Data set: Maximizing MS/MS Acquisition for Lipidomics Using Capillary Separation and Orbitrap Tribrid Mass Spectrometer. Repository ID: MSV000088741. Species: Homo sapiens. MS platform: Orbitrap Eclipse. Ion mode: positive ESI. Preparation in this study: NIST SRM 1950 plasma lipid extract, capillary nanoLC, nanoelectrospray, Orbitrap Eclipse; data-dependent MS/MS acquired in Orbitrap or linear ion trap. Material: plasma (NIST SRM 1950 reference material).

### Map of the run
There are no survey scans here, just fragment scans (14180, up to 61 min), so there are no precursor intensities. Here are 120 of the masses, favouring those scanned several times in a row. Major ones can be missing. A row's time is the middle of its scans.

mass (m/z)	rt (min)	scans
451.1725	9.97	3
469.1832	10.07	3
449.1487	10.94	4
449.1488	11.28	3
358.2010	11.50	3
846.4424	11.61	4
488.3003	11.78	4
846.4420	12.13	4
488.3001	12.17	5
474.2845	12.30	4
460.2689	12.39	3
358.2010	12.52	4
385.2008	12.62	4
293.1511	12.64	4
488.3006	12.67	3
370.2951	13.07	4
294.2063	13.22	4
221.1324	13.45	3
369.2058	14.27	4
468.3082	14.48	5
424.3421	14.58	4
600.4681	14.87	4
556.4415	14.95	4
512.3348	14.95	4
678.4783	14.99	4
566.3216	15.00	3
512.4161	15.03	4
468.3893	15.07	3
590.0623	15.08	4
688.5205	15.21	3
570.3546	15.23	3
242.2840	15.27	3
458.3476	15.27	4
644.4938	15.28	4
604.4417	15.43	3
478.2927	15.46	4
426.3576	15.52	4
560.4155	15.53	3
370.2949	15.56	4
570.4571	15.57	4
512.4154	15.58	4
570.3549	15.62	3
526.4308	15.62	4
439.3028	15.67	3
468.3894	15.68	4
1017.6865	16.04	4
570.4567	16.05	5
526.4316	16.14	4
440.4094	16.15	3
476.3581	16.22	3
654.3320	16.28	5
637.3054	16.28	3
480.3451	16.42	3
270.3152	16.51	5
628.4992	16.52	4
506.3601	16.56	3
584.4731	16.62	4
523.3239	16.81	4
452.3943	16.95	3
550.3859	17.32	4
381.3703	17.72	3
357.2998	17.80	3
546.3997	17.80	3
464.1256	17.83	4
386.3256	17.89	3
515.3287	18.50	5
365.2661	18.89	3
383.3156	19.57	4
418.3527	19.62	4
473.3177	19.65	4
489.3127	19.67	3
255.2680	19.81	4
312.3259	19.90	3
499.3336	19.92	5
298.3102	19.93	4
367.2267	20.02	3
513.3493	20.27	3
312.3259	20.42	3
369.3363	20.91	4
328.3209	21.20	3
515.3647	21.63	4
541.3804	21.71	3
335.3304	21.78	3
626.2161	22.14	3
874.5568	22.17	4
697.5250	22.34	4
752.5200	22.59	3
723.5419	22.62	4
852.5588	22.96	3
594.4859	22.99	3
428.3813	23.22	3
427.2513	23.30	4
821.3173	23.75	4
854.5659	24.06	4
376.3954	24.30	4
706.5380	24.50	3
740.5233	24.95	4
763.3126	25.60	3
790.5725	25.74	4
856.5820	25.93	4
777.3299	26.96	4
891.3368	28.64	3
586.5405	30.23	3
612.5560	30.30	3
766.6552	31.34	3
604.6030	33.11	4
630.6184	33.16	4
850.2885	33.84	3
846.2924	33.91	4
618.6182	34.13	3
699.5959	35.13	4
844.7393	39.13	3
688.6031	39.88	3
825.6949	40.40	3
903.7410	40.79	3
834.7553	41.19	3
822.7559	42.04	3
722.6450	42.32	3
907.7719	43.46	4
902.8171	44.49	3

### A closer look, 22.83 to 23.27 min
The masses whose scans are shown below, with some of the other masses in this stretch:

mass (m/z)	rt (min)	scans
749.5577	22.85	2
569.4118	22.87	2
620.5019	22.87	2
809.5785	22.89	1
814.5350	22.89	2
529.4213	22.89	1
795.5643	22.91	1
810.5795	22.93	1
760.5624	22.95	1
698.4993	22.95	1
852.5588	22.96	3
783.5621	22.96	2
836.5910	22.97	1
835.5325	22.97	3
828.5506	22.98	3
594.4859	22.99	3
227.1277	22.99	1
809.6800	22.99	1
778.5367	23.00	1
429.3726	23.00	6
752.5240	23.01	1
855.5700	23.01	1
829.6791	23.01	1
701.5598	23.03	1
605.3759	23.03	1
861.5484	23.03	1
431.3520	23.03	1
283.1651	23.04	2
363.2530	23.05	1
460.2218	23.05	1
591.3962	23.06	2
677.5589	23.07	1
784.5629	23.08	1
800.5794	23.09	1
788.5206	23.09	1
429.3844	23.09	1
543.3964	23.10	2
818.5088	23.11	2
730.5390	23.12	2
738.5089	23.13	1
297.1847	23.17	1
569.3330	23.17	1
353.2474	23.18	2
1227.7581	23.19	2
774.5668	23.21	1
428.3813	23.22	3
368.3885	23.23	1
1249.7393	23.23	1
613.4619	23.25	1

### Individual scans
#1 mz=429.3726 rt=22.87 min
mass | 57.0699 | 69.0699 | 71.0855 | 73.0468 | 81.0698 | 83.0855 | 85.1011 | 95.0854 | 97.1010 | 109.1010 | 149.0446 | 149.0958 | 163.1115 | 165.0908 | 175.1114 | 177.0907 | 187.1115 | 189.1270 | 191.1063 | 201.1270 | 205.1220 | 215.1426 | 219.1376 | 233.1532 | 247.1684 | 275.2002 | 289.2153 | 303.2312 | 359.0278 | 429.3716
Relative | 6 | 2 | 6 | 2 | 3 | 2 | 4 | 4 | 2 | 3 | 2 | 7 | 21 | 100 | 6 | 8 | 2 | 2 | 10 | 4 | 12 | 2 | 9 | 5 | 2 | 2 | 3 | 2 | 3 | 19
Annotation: The ion is C29H49O2+. Likely class: Prenol lipids.
Annotated peaks: 57.0699: C4H9+ | 71.0855: C5H11+ | 85.1011: C6H13+ | 95.0854: C7H11+ | 149.0958: C10H13O+ | 163.1115: C11H15O+ | 165.0908: C10H13O2+ | 175.1114: C12H15O+ | 177.0907: C11H13O2+ | 191.1063: C12H15O2+ | 205.1220: C13H17O2+ | 219.1376: C14H19O2+ | 233.1532: C15H21O2+ | 429.3716: precursor

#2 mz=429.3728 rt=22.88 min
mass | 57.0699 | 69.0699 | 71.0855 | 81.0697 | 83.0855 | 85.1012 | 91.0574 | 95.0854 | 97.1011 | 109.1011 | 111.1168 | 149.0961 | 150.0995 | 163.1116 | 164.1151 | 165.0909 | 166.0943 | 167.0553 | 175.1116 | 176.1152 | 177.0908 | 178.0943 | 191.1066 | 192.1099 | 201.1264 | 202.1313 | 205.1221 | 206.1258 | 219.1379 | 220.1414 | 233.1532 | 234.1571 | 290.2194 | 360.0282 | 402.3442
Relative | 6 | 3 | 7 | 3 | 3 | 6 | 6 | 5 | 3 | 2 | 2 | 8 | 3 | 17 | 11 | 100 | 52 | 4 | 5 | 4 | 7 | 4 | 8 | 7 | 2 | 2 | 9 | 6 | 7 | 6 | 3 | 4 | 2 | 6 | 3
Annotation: The ion is C29H49O2+. Likely class: Prenol lipids.
Annotated peaks: 57.0699: C4H9+ | 71.0855: C5H11+ | 85.1012: C6H13+ | 95.0854: C7H11+ | 149.0961: C10H13O+ | 163.1116: C11H15O+ | 165.0909: C10H13O2+ | 175.1116: C12H15O+ | 177.0908: C11H13O2+ | 191.1066: C12H15O2+ | 205.1221: C13H17O2+ | 219.1379: C14H19O2+
Candidates for C29H48O2 [M+H]+, with the chance of each: 0.26 Cc1c(C)c2c(c(C)c1O)CCC(C)(C=CCC(C)CCCC(C)CCCC(C)C)O2 | 0.74 none of these

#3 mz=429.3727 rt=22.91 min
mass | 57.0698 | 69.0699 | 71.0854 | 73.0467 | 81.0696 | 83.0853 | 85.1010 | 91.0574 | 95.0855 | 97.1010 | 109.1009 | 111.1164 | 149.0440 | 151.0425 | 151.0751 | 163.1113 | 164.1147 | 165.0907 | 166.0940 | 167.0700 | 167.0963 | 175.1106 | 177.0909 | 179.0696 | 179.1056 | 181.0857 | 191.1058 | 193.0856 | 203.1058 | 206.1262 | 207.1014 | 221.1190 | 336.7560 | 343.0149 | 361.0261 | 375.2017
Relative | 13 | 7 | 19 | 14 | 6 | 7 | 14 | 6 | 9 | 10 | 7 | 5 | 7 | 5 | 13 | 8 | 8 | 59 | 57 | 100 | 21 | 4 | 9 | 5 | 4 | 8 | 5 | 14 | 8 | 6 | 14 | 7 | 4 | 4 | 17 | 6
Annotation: The ion is C29H49O2+. Much of the strong signal is not assigned to this ion.

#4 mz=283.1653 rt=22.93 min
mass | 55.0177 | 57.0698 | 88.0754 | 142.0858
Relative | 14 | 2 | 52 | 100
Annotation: Tentative composition C14H23N2O4+.
Annotated peaks: 55.0177: C3H3O+ | 88.0754: C4H10NO+ | 142.0858: C7H12NO2+

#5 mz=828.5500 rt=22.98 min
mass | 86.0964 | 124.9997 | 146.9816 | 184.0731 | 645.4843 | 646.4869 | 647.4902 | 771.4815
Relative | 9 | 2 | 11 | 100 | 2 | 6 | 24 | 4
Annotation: Tentative composition C46H80NNaO8P+.
Annotated peaks: 86.0964: C5H12N+ | 146.9816: C2H5NaO4P+

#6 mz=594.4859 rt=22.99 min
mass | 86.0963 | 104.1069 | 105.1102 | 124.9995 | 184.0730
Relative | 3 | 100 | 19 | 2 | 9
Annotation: The ion is C32H69NO6P+. Likely class: Glycerophospholipids.
Annotated peaks: 104.1069: C5H14NO+ | 184.0730: C5H15NO4P+

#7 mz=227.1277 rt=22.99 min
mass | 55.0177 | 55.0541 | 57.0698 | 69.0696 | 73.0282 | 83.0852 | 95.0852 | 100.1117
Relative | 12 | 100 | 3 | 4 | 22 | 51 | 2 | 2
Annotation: The ion is C12H19O4+.
Annotated peaks: 55.0177: C3H3O+ | 55.0541: C4H7+ | 73.0282: C3H5O2+ | 83.0852: C6H11+

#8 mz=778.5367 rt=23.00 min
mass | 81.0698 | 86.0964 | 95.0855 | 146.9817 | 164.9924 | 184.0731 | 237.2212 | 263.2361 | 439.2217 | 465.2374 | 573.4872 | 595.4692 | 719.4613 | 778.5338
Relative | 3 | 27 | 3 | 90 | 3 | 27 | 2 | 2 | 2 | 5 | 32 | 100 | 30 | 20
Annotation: Tentative composition C42H78NNaO8P+. Likely class: Glycerophospholipids.
Annotated peaks: 86.0964: C5H12N+ | 146.9817: C2H5NaO4P+ | 465.2374: C23H39NaO6P+ | 573.4872: C37H65O4+ | 719.4613: C39H69NaO8P+ | 778.5338: precursor

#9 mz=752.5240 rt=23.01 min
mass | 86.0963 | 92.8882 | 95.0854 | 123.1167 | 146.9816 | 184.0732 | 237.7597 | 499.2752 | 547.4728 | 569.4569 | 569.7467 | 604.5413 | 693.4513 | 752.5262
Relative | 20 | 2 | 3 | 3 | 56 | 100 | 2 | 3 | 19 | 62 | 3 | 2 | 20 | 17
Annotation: The ion is C40H76NNaO8P+. Likely class: Glycerophospholipids.
Annotated peaks: 86.0963: C5H12N+ | 146.9816: C2H5NaO4P+ | 569.4569: C37H61O4+ | 752.5262: precursor

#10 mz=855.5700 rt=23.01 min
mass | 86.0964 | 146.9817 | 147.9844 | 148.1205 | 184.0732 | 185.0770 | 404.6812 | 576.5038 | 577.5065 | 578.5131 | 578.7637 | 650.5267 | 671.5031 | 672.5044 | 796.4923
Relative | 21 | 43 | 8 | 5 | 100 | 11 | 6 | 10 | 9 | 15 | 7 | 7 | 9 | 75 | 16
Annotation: Neutral losses: C3H9N to 796.4923. Fragments with one fitting formula: 86.0964 C5H12N+. No formula scored well. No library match.

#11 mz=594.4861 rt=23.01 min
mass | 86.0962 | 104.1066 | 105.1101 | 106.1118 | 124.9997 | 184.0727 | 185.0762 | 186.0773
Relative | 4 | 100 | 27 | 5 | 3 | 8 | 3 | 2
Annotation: The ion is C32H69NO6P+. Likely class: Glycerophospholipids.
Annotated peaks: 86.0962: C5H12N+ | 104.1066: C5H14NO+ | 184.0727: C5H15NO4P+

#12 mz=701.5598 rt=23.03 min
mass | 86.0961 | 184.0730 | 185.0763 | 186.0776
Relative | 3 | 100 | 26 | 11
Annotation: Lipid: SM 34:2;O2 (C39H77N2O6P, [M+H]+).
Annotated peaks: 184.0730: C5H15NO4P+

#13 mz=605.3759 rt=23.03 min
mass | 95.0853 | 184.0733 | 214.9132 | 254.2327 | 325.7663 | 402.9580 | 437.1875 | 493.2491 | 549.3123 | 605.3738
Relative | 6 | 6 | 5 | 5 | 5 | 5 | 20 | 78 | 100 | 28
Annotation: Neutral losses: C4H8 to 549.3123. Fragments with one fitting formula: 95.0853 C7H11+. No formula scored well. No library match.

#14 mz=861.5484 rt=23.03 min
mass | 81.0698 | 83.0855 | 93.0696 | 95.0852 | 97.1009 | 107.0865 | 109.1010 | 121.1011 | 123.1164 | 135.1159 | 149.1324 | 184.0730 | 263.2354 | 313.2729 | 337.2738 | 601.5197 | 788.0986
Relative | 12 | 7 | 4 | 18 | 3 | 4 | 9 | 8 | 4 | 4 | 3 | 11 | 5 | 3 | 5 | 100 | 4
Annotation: The ion is C45H82O13P+.

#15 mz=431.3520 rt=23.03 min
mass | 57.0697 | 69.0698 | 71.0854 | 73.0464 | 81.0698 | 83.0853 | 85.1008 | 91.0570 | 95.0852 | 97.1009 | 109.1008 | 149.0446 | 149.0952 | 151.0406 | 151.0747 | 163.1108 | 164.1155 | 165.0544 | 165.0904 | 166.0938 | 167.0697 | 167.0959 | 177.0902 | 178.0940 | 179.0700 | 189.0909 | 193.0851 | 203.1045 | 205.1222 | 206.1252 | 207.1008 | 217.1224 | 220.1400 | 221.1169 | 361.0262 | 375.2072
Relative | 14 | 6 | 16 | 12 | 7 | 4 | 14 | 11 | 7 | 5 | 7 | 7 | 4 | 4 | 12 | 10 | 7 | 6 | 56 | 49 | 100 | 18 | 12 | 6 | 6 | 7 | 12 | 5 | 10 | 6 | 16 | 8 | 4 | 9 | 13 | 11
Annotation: Tentative composition C28H47O3+. This scan alone may not settle the call.
Annotated peaks: 57.0697: C4H9+ | 69.0698: C5H9+ | 71.0854: C5H11+ | 81.0698: C6H9+ | 85.1008: C6H13+ | 95.0852: C7H11+ | 97.1009: C7H13+ | 109.1008: C8H13+ | 151.0747: C9H11O2+ | 163.1108: C11H15O+ | 165.0544: C9H9O3+ | 165.0904: C10H13O2+ | 167.0697: C9H11O3+ | 177.0902: C11H13O2+ | 179.0700: C10H11O3+ | 189.0909: C12H13O2+ | 193.0851: C11H13O3+ | 205.1222: C13H17O2+ | 207.1008: C12H15O3+ | 217.1224: C14H17O2+ | 221.1169: C13H17O3+

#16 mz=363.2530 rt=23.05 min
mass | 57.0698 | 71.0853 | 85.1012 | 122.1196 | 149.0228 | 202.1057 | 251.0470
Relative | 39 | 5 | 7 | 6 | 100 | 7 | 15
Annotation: Ion C22H35O4+, likely [M+H]+ of C22H34O4; structure open. Likely class: Benzene and substituted derivatives.
Annotated peaks: 57.0698: C4H9+ | 71.0853: C5H11+ | 85.1012: C6H13+ | 149.0228: C8H5O3+
Candidates for C22H34O4 [M+H]+, with the chance of each: 0.20 Diisoheptyl phthalate, CC(C)CCCCOC(=O)c1ccccc1C(=O)OCCCCC(C)C | 0.20 Diheptyl phthalate, CCCCCCCOC(=O)c1ccccc1C(=O)OCCCCCCC | 0.05 bis(2,4-dimethylpentan-3-yl) benzene-1,2-dicarboxylate, CC(C)C(OC(=O)c1ccccc1C(=O)OC(C(C)C)C(C)C)C(C)C | 0.55 none of these

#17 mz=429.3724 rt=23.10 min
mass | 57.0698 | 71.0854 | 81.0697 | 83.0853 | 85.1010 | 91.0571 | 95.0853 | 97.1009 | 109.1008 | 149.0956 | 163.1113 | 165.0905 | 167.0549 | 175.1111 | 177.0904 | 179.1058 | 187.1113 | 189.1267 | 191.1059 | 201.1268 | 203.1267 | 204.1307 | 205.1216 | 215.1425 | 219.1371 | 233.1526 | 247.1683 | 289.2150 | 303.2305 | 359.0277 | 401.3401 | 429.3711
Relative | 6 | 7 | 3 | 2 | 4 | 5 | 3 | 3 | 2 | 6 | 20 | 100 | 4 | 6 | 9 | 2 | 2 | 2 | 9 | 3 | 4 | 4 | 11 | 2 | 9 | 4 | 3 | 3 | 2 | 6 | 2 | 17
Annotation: The ion is C29H49O2+. Likely class: Prenol lipids.
Annotated peaks: 57.0698: C4H9+ | 71.0854: C5H11+ | 85.1010: C6H13+ | 149.0956: C10H13O+ | 163.1113: C11H15O+ | 165.0905: C10H13O2+ | 175.1111: C12H15O+ | 177.0904: C11H13O2+ | 191.1059: C12H15O2+ | 205.1216: C13H17O2+ | 219.1371: C14H19O2+ | 429.3711: precursor

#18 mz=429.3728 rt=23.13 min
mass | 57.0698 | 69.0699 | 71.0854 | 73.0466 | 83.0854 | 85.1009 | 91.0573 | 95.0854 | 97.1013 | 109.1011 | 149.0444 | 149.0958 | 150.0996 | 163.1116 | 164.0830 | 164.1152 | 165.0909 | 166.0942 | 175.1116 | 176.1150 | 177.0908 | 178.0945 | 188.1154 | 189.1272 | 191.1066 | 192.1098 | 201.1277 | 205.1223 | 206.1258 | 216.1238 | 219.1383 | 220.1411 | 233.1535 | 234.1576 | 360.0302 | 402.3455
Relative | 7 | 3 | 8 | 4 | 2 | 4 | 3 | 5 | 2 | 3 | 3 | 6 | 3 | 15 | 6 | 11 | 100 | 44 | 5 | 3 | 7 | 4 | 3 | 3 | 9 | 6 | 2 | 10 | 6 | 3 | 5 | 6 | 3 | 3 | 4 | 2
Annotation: Ion C29H49O2+, likely [M+H]+ of C29H48O2; structure open. Likely class: Prenol lipids.
Annotated peaks: 57.0698: C4H9+ | 71.0854: C5H11+ | 85.1009: C6H13+ | 95.0854: C7H11+ | 149.0958: C10H13O+ | 163.1116: C11H15O+ | 165.0909: C10H13O2+ | 175.1116: C12H15O+ | 177.0908: C11H13O2+ | 191.1066: C12H15O2+ | 205.1223: C13H17O2+ | 219.1383: C14H19O2+
Candidates for C29H48O2 [M+H]+, with the chance of each: 0.13 Cc1c(C)c2c(c(C)c1O)C=CC(C)(CCCC(C)CCCC(C)CCCC(C)C)O2 | 0.03 C=C(C)C(CCC(C)CCCC(C)C)CCC1(C)CCc2c(C)c(O)c(C)c(C)c2O1 | 0.84 none of these

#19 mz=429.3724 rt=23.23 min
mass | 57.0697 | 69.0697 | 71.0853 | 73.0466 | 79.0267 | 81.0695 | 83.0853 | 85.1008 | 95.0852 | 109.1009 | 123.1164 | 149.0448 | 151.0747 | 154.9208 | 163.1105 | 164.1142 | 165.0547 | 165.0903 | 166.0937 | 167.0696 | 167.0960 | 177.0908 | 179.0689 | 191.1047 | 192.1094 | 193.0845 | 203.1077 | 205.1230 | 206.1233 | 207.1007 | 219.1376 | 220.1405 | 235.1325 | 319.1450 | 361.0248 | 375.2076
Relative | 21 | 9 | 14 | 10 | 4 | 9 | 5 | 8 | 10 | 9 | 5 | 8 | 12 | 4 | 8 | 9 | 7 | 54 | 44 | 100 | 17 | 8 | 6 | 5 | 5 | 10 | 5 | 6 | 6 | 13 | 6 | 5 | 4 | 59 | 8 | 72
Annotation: Tentative composition C29H49O2+. This scan alone may not settle the call. Much of the strong signal is not assigned to this ion.

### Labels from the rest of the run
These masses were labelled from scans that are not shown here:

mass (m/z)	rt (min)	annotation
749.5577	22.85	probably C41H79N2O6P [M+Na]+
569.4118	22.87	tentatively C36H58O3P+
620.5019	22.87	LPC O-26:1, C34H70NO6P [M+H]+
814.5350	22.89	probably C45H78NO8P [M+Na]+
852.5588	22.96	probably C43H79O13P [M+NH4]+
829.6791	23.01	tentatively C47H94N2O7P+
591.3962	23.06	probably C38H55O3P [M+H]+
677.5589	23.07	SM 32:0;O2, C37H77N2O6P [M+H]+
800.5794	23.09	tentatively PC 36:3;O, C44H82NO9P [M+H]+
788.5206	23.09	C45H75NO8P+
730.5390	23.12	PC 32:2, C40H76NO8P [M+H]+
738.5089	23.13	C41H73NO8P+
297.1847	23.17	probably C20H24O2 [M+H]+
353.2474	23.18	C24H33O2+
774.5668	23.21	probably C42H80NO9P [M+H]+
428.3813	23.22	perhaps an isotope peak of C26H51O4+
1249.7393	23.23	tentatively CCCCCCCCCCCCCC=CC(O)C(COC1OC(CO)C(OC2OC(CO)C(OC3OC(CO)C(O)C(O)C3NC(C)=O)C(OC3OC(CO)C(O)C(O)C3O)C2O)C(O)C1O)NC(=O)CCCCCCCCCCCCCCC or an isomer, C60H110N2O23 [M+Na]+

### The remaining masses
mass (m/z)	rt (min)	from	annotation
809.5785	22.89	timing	probably [M+NH4]+ of the molecule that gives 814.5350 (C45H78NO8P)
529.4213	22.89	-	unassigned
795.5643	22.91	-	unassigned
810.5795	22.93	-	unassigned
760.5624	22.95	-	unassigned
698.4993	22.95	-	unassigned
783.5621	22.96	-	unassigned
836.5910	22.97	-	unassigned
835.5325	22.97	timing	probably [M+H]+ of the molecule that gives 852.5588 (C43H79O13P)
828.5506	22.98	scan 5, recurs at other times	tentatively C46H80NNaO8P+ (perhaps background, or a peak's tail)
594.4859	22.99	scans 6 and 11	C32H69NO6P+
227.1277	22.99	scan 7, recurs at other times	C12H19O4+ (perhaps background, or a peak's tail)
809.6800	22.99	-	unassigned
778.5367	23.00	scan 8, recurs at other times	tentatively C42H78NNaO8P+ (perhaps background, or a peak's tail)
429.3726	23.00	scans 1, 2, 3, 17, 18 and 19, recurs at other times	probably C29H48O2 [M+H]+ (perhaps background, or a peak's tail)
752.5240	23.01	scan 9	C40H76NNaO8P+
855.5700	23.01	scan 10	unassigned
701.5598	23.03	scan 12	SM 34:2;O2, C39H77N2O6P [M+H]+
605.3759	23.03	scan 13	unassigned
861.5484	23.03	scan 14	probably C45H82O13P+
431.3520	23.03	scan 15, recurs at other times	tentatively C28H47O3+ (perhaps background, or a peak's tail)
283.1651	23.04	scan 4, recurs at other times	tentatively C14H23N2O4+ (perhaps background, or a peak's tail)
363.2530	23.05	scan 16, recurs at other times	probably C22H34O4 [M+H]+ (perhaps background, or a peak's tail)
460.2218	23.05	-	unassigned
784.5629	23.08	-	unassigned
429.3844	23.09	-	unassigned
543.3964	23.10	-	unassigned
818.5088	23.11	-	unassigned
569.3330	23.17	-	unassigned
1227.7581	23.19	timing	probably [M+H]+ of the molecule that gives 1249.7393 (C60H110N2O23)
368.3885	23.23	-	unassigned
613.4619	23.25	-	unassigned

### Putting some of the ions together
- At 22.89 min, 2 masses probably come from one molecule, C45H78NO8P: 814.5350 [M+Na]+ and 809.5785 [M+NH4]+.
- At 22.96 min, 2 masses probably come from one molecule, C43H79O13P: 852.5588 [M+NH4]+ and 835.5325 [M+H]+.
- At 23.23 min, 2 masses probably come from one molecule, tentatively CCCCCCCCCCCCCC=CC(O)C(COC1OC(CO)C(OC2OC(CO)C(OC3OC(CO)C(O)C(O)C3NC(C)=O)C(OC3OC(CO)C(O)C(O)C3O)C2O)C(O)C1O)NC(=O)CCCCCCCCCCCCCCC or an isomer (C60H110N2O23): 1249.7393 [M+Na]+ and 1227.7581 [M+H]+.